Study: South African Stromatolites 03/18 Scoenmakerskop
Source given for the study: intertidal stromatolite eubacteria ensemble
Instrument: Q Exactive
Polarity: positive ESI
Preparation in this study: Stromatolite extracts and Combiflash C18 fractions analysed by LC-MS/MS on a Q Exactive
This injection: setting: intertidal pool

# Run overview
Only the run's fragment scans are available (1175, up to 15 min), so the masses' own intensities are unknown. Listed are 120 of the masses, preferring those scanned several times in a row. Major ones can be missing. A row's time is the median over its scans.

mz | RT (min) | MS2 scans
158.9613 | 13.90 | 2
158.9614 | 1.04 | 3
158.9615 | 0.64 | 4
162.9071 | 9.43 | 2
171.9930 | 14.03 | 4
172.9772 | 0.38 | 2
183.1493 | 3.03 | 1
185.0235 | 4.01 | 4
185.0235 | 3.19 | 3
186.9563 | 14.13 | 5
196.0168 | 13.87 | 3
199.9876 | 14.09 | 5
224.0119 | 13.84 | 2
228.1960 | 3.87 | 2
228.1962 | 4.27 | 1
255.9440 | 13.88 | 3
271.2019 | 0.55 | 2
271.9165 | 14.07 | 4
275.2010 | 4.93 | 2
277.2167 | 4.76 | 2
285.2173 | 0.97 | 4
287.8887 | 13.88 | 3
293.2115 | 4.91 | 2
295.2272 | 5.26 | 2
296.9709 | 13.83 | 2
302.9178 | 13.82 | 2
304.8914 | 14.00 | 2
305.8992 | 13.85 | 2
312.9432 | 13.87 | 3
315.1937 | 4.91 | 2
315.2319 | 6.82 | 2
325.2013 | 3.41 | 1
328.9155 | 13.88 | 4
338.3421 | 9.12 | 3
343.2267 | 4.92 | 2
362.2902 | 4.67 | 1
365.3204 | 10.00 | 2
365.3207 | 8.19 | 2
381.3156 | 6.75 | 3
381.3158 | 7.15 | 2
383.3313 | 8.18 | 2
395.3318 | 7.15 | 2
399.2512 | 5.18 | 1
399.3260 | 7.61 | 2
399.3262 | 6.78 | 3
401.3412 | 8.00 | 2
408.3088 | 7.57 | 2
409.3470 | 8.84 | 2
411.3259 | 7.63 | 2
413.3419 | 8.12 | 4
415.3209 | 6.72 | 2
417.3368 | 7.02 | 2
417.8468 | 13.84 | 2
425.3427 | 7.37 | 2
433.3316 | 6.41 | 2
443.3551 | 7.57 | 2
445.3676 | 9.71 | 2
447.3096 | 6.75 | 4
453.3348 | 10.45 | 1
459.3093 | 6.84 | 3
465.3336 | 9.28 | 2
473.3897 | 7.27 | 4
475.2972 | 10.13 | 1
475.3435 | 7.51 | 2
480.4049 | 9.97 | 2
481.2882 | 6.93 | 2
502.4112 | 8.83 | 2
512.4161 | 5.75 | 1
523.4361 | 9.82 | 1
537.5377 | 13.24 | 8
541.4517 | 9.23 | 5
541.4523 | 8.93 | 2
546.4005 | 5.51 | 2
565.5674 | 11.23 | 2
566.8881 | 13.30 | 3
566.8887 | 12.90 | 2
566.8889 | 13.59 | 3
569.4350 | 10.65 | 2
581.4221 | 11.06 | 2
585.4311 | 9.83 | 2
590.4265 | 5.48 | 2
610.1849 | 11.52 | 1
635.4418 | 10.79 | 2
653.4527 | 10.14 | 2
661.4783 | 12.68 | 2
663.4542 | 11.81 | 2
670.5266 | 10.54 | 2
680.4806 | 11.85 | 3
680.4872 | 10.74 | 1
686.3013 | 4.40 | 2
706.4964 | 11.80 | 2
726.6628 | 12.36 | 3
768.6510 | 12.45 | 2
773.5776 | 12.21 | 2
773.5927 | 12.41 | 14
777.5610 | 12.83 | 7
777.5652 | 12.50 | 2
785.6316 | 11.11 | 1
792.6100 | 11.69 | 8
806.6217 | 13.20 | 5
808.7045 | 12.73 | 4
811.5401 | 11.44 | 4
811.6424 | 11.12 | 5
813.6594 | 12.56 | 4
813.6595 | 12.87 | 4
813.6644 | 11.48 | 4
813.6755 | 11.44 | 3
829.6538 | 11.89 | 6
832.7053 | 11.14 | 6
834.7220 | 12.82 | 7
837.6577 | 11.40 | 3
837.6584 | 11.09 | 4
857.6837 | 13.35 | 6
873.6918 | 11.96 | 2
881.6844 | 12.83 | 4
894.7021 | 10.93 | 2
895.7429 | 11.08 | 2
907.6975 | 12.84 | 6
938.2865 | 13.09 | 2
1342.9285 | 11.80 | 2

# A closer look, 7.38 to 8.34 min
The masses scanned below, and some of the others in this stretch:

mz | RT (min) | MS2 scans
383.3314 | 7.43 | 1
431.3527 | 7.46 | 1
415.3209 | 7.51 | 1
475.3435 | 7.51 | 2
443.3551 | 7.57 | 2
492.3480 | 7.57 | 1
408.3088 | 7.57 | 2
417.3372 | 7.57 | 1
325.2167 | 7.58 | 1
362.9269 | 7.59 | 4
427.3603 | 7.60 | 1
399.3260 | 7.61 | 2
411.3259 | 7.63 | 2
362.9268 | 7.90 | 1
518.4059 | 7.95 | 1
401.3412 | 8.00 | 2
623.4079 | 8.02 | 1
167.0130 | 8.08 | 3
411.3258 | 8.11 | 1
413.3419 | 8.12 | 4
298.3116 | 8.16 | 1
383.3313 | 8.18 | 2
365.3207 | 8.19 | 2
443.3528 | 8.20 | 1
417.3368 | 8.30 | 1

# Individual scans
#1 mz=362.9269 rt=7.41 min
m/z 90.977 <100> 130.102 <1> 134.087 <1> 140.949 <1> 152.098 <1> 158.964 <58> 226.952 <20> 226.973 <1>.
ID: Likely salt cluster ion. Confidence 0.80.

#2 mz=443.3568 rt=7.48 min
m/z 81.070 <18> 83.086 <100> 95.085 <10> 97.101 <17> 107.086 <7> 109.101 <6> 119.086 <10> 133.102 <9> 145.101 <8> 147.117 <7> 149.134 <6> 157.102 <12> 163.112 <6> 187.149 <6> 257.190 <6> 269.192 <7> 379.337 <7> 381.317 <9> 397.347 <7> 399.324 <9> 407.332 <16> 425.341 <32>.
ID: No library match. No confident formula. Fragments with one fitting formula: 163.112 C11H15O+, 157.102 C12H13+, 147.117 C11H15+, 145.101 C11H13+, 133.102 C10H13+, 119.086 C9H11+, 109.101 C8H13+, 107.086 C8H11+, 97.101 C7H13+, 95.085 C7H11+, 83.086 C6H11+, 81.070 C6H9+.

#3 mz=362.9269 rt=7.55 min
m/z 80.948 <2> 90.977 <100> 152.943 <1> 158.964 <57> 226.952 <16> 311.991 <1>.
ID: Likely salt cluster ion. Confidence 0.94.

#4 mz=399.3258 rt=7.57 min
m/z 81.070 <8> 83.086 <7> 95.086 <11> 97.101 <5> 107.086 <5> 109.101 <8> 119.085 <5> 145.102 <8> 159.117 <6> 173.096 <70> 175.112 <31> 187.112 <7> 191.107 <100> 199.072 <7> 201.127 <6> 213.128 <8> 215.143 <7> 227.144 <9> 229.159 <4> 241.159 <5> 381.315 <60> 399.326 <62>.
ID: Composition C27H43O2+; not identified further. Confidence 1.00. Likely class: Steroids and steroid derivatives.
Peaks: 81.070 C6H9+ | 83.086 C6H11+ | 95.086 C7H11+ | 97.101 C7H13+ | 107.086 C8H11+ | 109.101 C8H13+ | 119.085 C9H11+ | 145.102 C11H13+ | 159.117 C12H15+ | 173.096 C12H13O+ | 175.112 C12H15O+ | 187.112 C13H15O+ | 191.107 C12H15O2+ | 201.127 C14H17O+ (loss of C13H26O) | 213.128 C15H17O+ (loss of C12H26O) | 215.143 C15H19O+ (loss of C12H24O) | 227.144 C16H19O+ (loss of C11H24O) | 229.159 C16H21O+ (loss of C11H22O) | 241.159 C17H21O+ (loss of C10H22O) | 381.315 C27H41O+ (loss of H2O) | 399.326 C27H43O2+ precursor

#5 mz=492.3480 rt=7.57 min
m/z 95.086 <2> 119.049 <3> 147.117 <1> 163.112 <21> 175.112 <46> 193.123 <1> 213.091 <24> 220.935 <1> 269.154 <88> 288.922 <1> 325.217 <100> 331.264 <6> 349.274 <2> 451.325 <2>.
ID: Composition C32H46NO3+; not identified further. Confidence 0.97.
Peaks: 163.112 C11H15O+ | 175.112 C12H15O+ | 213.091 C14H13O2+ | 269.154 C18H21O2+ | 325.217 C22H29O2+ (loss of C10H17NO) | 331.264 C22H35O2+ (loss of C10H11NO)

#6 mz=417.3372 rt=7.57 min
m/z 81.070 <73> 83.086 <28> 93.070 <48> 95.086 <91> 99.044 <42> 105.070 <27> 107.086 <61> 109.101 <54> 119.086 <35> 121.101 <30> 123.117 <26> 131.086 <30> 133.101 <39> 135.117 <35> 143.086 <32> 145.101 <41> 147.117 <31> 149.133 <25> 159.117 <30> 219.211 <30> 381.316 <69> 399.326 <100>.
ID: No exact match. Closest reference: cholestan-6-oxo-3,5-diol (LMST01010126), CC(C)CCCC(C)C1CCC2C3CC(=O)C4(O)CC(O)CCC4(C)C3CCC12C ([M+H-H2O]+ 401.3414), shifted by +15.9949 (+O). Ion formula C27H45O3+. The link is tentative.
Peaks: 81.070 C6H9+ | 83.086 C6H11+ | 93.070 C7H9+ | 95.086 C7H11+ | 105.070 C8H9+ | 107.086 C8H11+ | 109.101 C8H13+ | 119.086 C9H11+ | 121.101 C9H13+ | 123.117 C9H15+ | 131.086 C10H11+ | 133.101 C10H13+ | 135.117 C10H15+ | 143.086 C11H11+ | 145.101 C11H13+ | 147.117 C11H15+ | 149.133 C11H17+ | 159.117 C12H15+ | 381.316 C27H41O+ (loss of 2 H2O) | 399.326 C27H43O2+ (loss of H2O)

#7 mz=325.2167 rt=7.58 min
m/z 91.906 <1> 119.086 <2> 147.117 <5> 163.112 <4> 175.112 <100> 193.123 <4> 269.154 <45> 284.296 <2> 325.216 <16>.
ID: Composition C22H29O2+; not identified further. Confidence 0.99.
Peaks: 147.117 C11H15+ (loss of C11H14O2) | 175.112 C12H15O+ (loss of C10H14O) | 193.123 C12H17O2+ (loss of C10H12) | 269.154 C18H21O2+ (loss of C4H8) | 325.216 C22H29O2+ precursor

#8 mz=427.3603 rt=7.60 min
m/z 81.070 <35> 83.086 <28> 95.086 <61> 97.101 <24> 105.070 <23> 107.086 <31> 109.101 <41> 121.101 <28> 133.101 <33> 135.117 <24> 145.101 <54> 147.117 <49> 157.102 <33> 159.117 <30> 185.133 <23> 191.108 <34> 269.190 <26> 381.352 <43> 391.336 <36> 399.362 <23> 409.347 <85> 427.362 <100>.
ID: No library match. No confident formula. Fragments with one fitting formula: 159.117 C12H15+, 157.102 C12H13+, 147.117 C11H15+, 145.101 C11H13+, 135.117 C10H15+, 133.101 C10H13+, 121.101 C9H13+, 109.101 C8H13+, 107.086 C8H11+, 105.070 C8H9+, 97.101 C7H13+, 95.086 C7H11+, 83.086 C6H11+, 81.070 C6H9+.

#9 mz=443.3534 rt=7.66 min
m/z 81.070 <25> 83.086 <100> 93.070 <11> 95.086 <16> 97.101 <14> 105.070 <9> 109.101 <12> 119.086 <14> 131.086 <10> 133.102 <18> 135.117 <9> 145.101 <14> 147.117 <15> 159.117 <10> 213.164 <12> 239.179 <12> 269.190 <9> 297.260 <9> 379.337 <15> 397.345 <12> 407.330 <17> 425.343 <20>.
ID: Composition C29H47O3+; not identified further. Confidence 0.99. Likely class: Steroids and steroid derivatives.
Peaks: 81.070 C6H9+ | 83.086 C6H11+ | 93.070 C7H9+ | 95.086 C7H11+ | 97.101 C7H13+ | 105.070 C8H9+ | 109.101 C8H13+ | 119.086 C9H11+ | 131.086 C10H11+ | 133.102 C10H13+ | 135.117 C10H15+ | 145.101 C11H13+ | 147.117 C11H15+ | 159.117 C12H15+ | 213.164 C16H21+ | 239.179 C18H23+ | 269.190 C19H25O+ (loss of C10H22O2) | 379.337 C28H43+ (loss of CH2O2 + H2O) | 407.330 C29H43O+ (loss of 2 H2O) | 425.343 C29H45O2+ (loss of H2O)

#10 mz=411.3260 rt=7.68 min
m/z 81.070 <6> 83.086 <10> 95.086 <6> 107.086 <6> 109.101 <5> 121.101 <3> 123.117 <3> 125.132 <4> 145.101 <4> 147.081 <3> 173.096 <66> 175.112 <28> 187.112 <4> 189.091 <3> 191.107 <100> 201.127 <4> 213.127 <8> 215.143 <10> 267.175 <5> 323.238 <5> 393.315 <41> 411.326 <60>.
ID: Composition C28H43O2+; not identified further. Confidence 1.00. Likely class: Steroids and steroid derivatives.
Peaks: 81.070 C6H9+ | 83.086 C6H11+ | 95.086 C7H11+ | 107.086 C8H11+ | 109.101 C8H13+ | 173.096 C12H13O+ | 175.112 C12H15O+ | 187.112 C13H15O+ | 191.107 C12H15O2+ | 213.127 C15H17O+ (loss of C13H26O) | 215.143 C15H19O+ (loss of C13H24O) | 267.175 C19H23O+ (loss of C9H20O) | 323.238 C23H31O+ (loss of C5H12O) | 393.315 C28H41O+ (loss of H2O) | 411.326 C28H43O2+ precursor

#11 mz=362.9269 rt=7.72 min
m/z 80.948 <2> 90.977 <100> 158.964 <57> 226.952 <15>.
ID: Likely salt cluster ion. Confidence 0.94.

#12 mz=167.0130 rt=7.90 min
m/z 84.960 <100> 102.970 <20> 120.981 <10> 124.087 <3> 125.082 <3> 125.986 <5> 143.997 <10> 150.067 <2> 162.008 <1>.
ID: Likely inorganic or metal-containing ion. Confidence 0.80.

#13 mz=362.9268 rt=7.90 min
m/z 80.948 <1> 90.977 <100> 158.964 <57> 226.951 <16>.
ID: Likely salt cluster ion. Confidence 0.94.

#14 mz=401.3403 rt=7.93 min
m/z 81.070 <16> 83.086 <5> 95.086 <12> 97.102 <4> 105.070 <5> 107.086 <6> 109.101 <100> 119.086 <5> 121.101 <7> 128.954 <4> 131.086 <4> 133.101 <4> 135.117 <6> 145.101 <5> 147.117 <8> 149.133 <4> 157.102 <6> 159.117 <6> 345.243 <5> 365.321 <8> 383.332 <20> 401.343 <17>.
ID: Tentative composition C27H45O2+. A better scan would help confirm this. Confidence 0.58.
Structure candidates for C27H44O2 [M+H]+, most likely first: alfacalcidol, C=C1C(=CC=C2CCCC3(C)C2CCC3C(C)CCCC(C)C)CC(O)CC1O 6% | 5alpha-Cholestane-3,6-dione, CC(C)CCCC(C)C1CCC2C3CC(=O)C4CC(=O)CCC4(C)C3CCC12C 5% | CC(C)CCCC(C)C1CCC2C3C(=O)C4OC45CCCCC5(C)C3CCC12C 3% | CC(C)CCCC(C)C1CCC2C3CCC45OC4C(=O)CCC5(C)C3CCC12C 3% | none of these 83%
Peaks: 81.070 C6H9+ | 83.086 C6H11+ | 95.086 C7H11+ | 105.070 C8H9+ | 107.086 C8H11+ | 109.101 C8H13+ | 119.086 C9H11+ | 121.101 C9H13+ | 133.101 C10H13+ | 135.117 C10H15+ | 145.101 C11H13+ | 147.117 C11H15+ | 149.133 C11H17+ | 157.102 C12H13+ | 159.117 C12H15+ | 365.321 C27H41+ (loss of 2 H2O) | 383.332 C27H43O+ (loss of H2O) | 401.343 C27H45O2+ precursor

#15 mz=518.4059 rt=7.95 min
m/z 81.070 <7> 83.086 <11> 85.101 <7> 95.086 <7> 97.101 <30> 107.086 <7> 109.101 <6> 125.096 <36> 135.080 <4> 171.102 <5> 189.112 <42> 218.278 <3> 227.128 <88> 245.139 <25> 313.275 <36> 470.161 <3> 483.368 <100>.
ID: Composition C28H56NO7+; not identified further. Confidence 1.00.
Peaks: 81.070 C6H9+ | 83.086 C6H11+ | 85.101 C6H13+ | 95.086 C7H11+ | 97.101 C7H13+ | 107.086 C8H11+ | 109.101 C8H13+ | 125.096 C8H13O+ | 135.080 C9H11O+ | 171.102 C9H15O3+ | 189.112 C9H17O4+ | 227.128 C12H19O4+ | 245.139 C12H21O5+ | 313.275 C19H37O3+ | 483.368 C28H51O6+ (loss of H2O + NH3)

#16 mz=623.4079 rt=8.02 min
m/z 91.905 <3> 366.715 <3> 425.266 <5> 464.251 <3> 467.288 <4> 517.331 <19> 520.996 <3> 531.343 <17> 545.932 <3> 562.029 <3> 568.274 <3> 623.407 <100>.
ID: Tentative composition C40H56NaO4+. This ion alone may not settle the call.

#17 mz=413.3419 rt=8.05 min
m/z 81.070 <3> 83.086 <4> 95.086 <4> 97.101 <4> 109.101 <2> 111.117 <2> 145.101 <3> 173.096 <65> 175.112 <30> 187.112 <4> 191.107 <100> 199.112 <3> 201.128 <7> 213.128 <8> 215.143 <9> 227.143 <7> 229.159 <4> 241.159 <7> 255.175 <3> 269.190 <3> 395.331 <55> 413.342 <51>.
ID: Ion C28H45O2+, likely [M+H]+ of C28H44O2; structure open. Confidence 0.96. Likely class: Steroids and steroid derivatives.
Structure candidates for C28H44O2 [M+H]+, most likely first: CC(C)C(C)CCC(C)C1CCC2C3=C(CCC21C)C1(C)CCC(O)CC1=CC3=O (in silico) 20% | none of these 80%
Peaks: 83.086 C6H11+ | 95.086 C7H11+ | 97.101 C7H13+ | 173.096 C12H13O+ | 175.112 C12H15O+ | 187.112 C13H15O+ | 191.107 C12H15O2+ | 201.128 C14H17O+ | 213.128 C15H17O+ | 215.143 C15H19O+ (loss of C13H26O) | 227.143 C16H19O+ (loss of C12H26O) | 229.159 C16H21O+ (loss of C12H24O) | 241.159 C17H21O+ (loss of C11H24O) | 395.331 C28H43O+ (loss of H2O) | 413.342 C28H45O2+ precursor

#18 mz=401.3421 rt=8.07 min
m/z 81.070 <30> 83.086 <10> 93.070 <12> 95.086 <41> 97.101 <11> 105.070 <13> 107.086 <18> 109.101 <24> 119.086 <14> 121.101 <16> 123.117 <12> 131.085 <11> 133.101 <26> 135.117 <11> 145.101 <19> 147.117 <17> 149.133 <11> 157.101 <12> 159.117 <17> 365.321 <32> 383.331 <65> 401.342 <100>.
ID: Composition C27H45O2+; not identified further. Confidence 1.00.
Peaks: 81.070 C6H9+ | 83.086 C6H11+ | 93.070 C7H9+ | 95.086 C7H11+ | 97.101 C7H13+ | 105.070 C8H9+ | 107.086 C8H11+ | 109.101 C8H13+ | 119.086 C9H11+ | 121.101 C9H13+ | 123.117 C9H15+ | 131.085 C10H11+ | 133.101 C10H13+ | 135.117 C10H15+ | 145.101 C11H13+ | 147.117 C11H15+ | 149.133 C11H17+ | 157.101 C12H13+ | 159.117 C12H15+ | 365.321 C27H41+ (loss of 2 H2O) | 383.331 C27H43O+ (loss of H2O) | 401.342 C27H45O2+ precursor

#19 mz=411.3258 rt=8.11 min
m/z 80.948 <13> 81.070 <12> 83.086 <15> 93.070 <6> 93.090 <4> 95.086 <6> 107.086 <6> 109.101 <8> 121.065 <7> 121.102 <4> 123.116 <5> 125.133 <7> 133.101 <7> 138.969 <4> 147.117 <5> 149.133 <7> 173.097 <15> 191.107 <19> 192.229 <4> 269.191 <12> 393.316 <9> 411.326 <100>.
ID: Composition C28H43O2+; not identified further. Confidence 0.98. Likely class: Steroids and steroid derivatives.
Structure candidates, most likely first: CC(C)C(C)C=CC(C)C1CCC2C3=C(CCC21C)C1(C)CCC(O)CC1=CC3=O as [M+H]+ 26% | CC(C)C(C)C=CC(C)C1CCC2C3=CC(=O)C4(O)CC=CCC4(C)C3CCC21C as [M+H]+ 20% | cyathisterone, CC(C)C(C)C=CC(C)C1CCC2C3=CC(=O)C4CC(=O)CCC4(C)C3CCC21C as [M+H]+ 6% | Ergosterol peroxide, CC(C)C(C)C=CC(C)C1CCC2C1(C)CCC1C23C=CC2(CC(O)CCC12C)OO3 as [M+H-H2O]+ 4% | none of these 44%
Peaks: 81.070 C6H9+ | 83.086 C6H11+ | 93.070 C7H9+ | 95.086 C7H11+ | 107.086 C8H11+ | 109.101 C8H13+ | 121.065 C8H9O+ | 121.102 C9H13+ | 123.116 C9H15+ | 125.133 C9H17+ | 133.101 C10H13+ | 147.117 C11H15+ | 149.133 C11H17+ | 173.097 C12H13O+ | 191.107 C12H15O2+ | 393.316 C28H41O+ (loss of H2O) | 411.326 C28H43O2+ precursor

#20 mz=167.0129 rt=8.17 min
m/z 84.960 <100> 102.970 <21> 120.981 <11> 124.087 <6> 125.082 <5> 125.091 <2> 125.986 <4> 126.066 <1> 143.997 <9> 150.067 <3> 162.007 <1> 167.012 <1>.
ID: Likely inorganic or metal-containing ion. Confidence 0.80.

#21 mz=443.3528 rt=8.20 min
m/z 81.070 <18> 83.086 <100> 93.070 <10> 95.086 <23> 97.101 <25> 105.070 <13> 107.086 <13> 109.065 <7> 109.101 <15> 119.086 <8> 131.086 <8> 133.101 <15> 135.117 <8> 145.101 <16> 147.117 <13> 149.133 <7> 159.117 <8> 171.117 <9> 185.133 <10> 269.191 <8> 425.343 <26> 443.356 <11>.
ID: Composition C29H47O3+; not identified further. Confidence 0.99. Likely class: Steroids and steroid derivatives.
Peaks: 81.070 C6H9+ | 83.086 C6H11+ | 93.070 C7H9+ | 95.086 C7H11+ | 97.101 C7H13+ | 105.070 C8H9+ | 107.086 C8H11+ | 109.065 C7H9O+ | 109.101 C8H13+ | 119.086 C9H11+ | 131.086 C10H11+ | 133.101 C10H13+ | 135.117 C10H15+ | 145.101 C11H13+ | 147.117 C11H15+ | 149.133 C11H17+ | 159.117 C12H15+ | 171.117 C13H15+ | 185.133 C14H17+ | 425.343 C29H45O2+ (loss of H2O) | 443.356 C29H47O3+ precursor

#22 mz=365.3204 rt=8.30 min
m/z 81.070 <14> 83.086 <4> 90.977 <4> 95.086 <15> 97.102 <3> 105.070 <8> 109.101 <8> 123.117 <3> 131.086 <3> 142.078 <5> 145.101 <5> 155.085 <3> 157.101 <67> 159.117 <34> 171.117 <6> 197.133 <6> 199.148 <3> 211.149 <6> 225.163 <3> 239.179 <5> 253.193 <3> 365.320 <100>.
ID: Tentative composition C27H41+. Confidence 0.78.
Peaks: 81.070 C6H9+ | 83.086 C6H11+ | 95.086 C7H11+ | 97.102 C7H13+ | 105.070 C8H9+ | 109.101 C8H13+ | 123.117 C9H15+ | 145.101 C11H13+ | 155.085 C12H11+ | 157.101 C12H13+ | 159.117 C12H15+ | 171.117 C13H15+ (loss of C14H26) | 197.133 C15H17+ (loss of C12H24) | 199.148 C15H19+ (loss of C12H22) | 211.149 C16H19+ (loss of C11H22) | 225.163 C17H21+ (loss of C10H20) | 365.320 C27H41+ precursor

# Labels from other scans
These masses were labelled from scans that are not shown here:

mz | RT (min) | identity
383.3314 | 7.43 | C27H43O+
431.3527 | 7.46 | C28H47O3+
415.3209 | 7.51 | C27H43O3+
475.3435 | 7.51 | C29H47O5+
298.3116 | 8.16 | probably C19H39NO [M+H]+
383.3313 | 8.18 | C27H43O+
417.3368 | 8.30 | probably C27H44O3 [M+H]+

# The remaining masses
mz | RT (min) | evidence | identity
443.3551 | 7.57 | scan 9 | C29H47O3+
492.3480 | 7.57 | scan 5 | C32H46NO3+
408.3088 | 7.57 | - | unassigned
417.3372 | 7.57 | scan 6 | C27H45O3+
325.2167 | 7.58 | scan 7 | C22H29O2+
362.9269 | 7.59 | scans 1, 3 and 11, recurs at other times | probably a salt cluster ion (perhaps background, or a peak's tail)
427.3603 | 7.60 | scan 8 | unassigned
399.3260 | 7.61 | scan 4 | C27H43O2+
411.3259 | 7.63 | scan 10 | C28H43O2+
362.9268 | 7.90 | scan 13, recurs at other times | probably a salt cluster ion (perhaps background, or a peak's tail)
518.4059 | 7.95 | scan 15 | C28H56NO7+
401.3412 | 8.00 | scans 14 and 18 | tentatively C27H45O2+
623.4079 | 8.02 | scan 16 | tentatively C40H56NaO4+
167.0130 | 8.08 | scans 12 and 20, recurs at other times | probably an inorganic or metal-containing ion (perhaps background, or a peak's tail)
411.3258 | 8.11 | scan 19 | C28H43O2+
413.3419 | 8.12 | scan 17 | probably C28H44O2 [M+H]+
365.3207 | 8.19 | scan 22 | tentatively C27H41+
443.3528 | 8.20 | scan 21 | C29H47O3+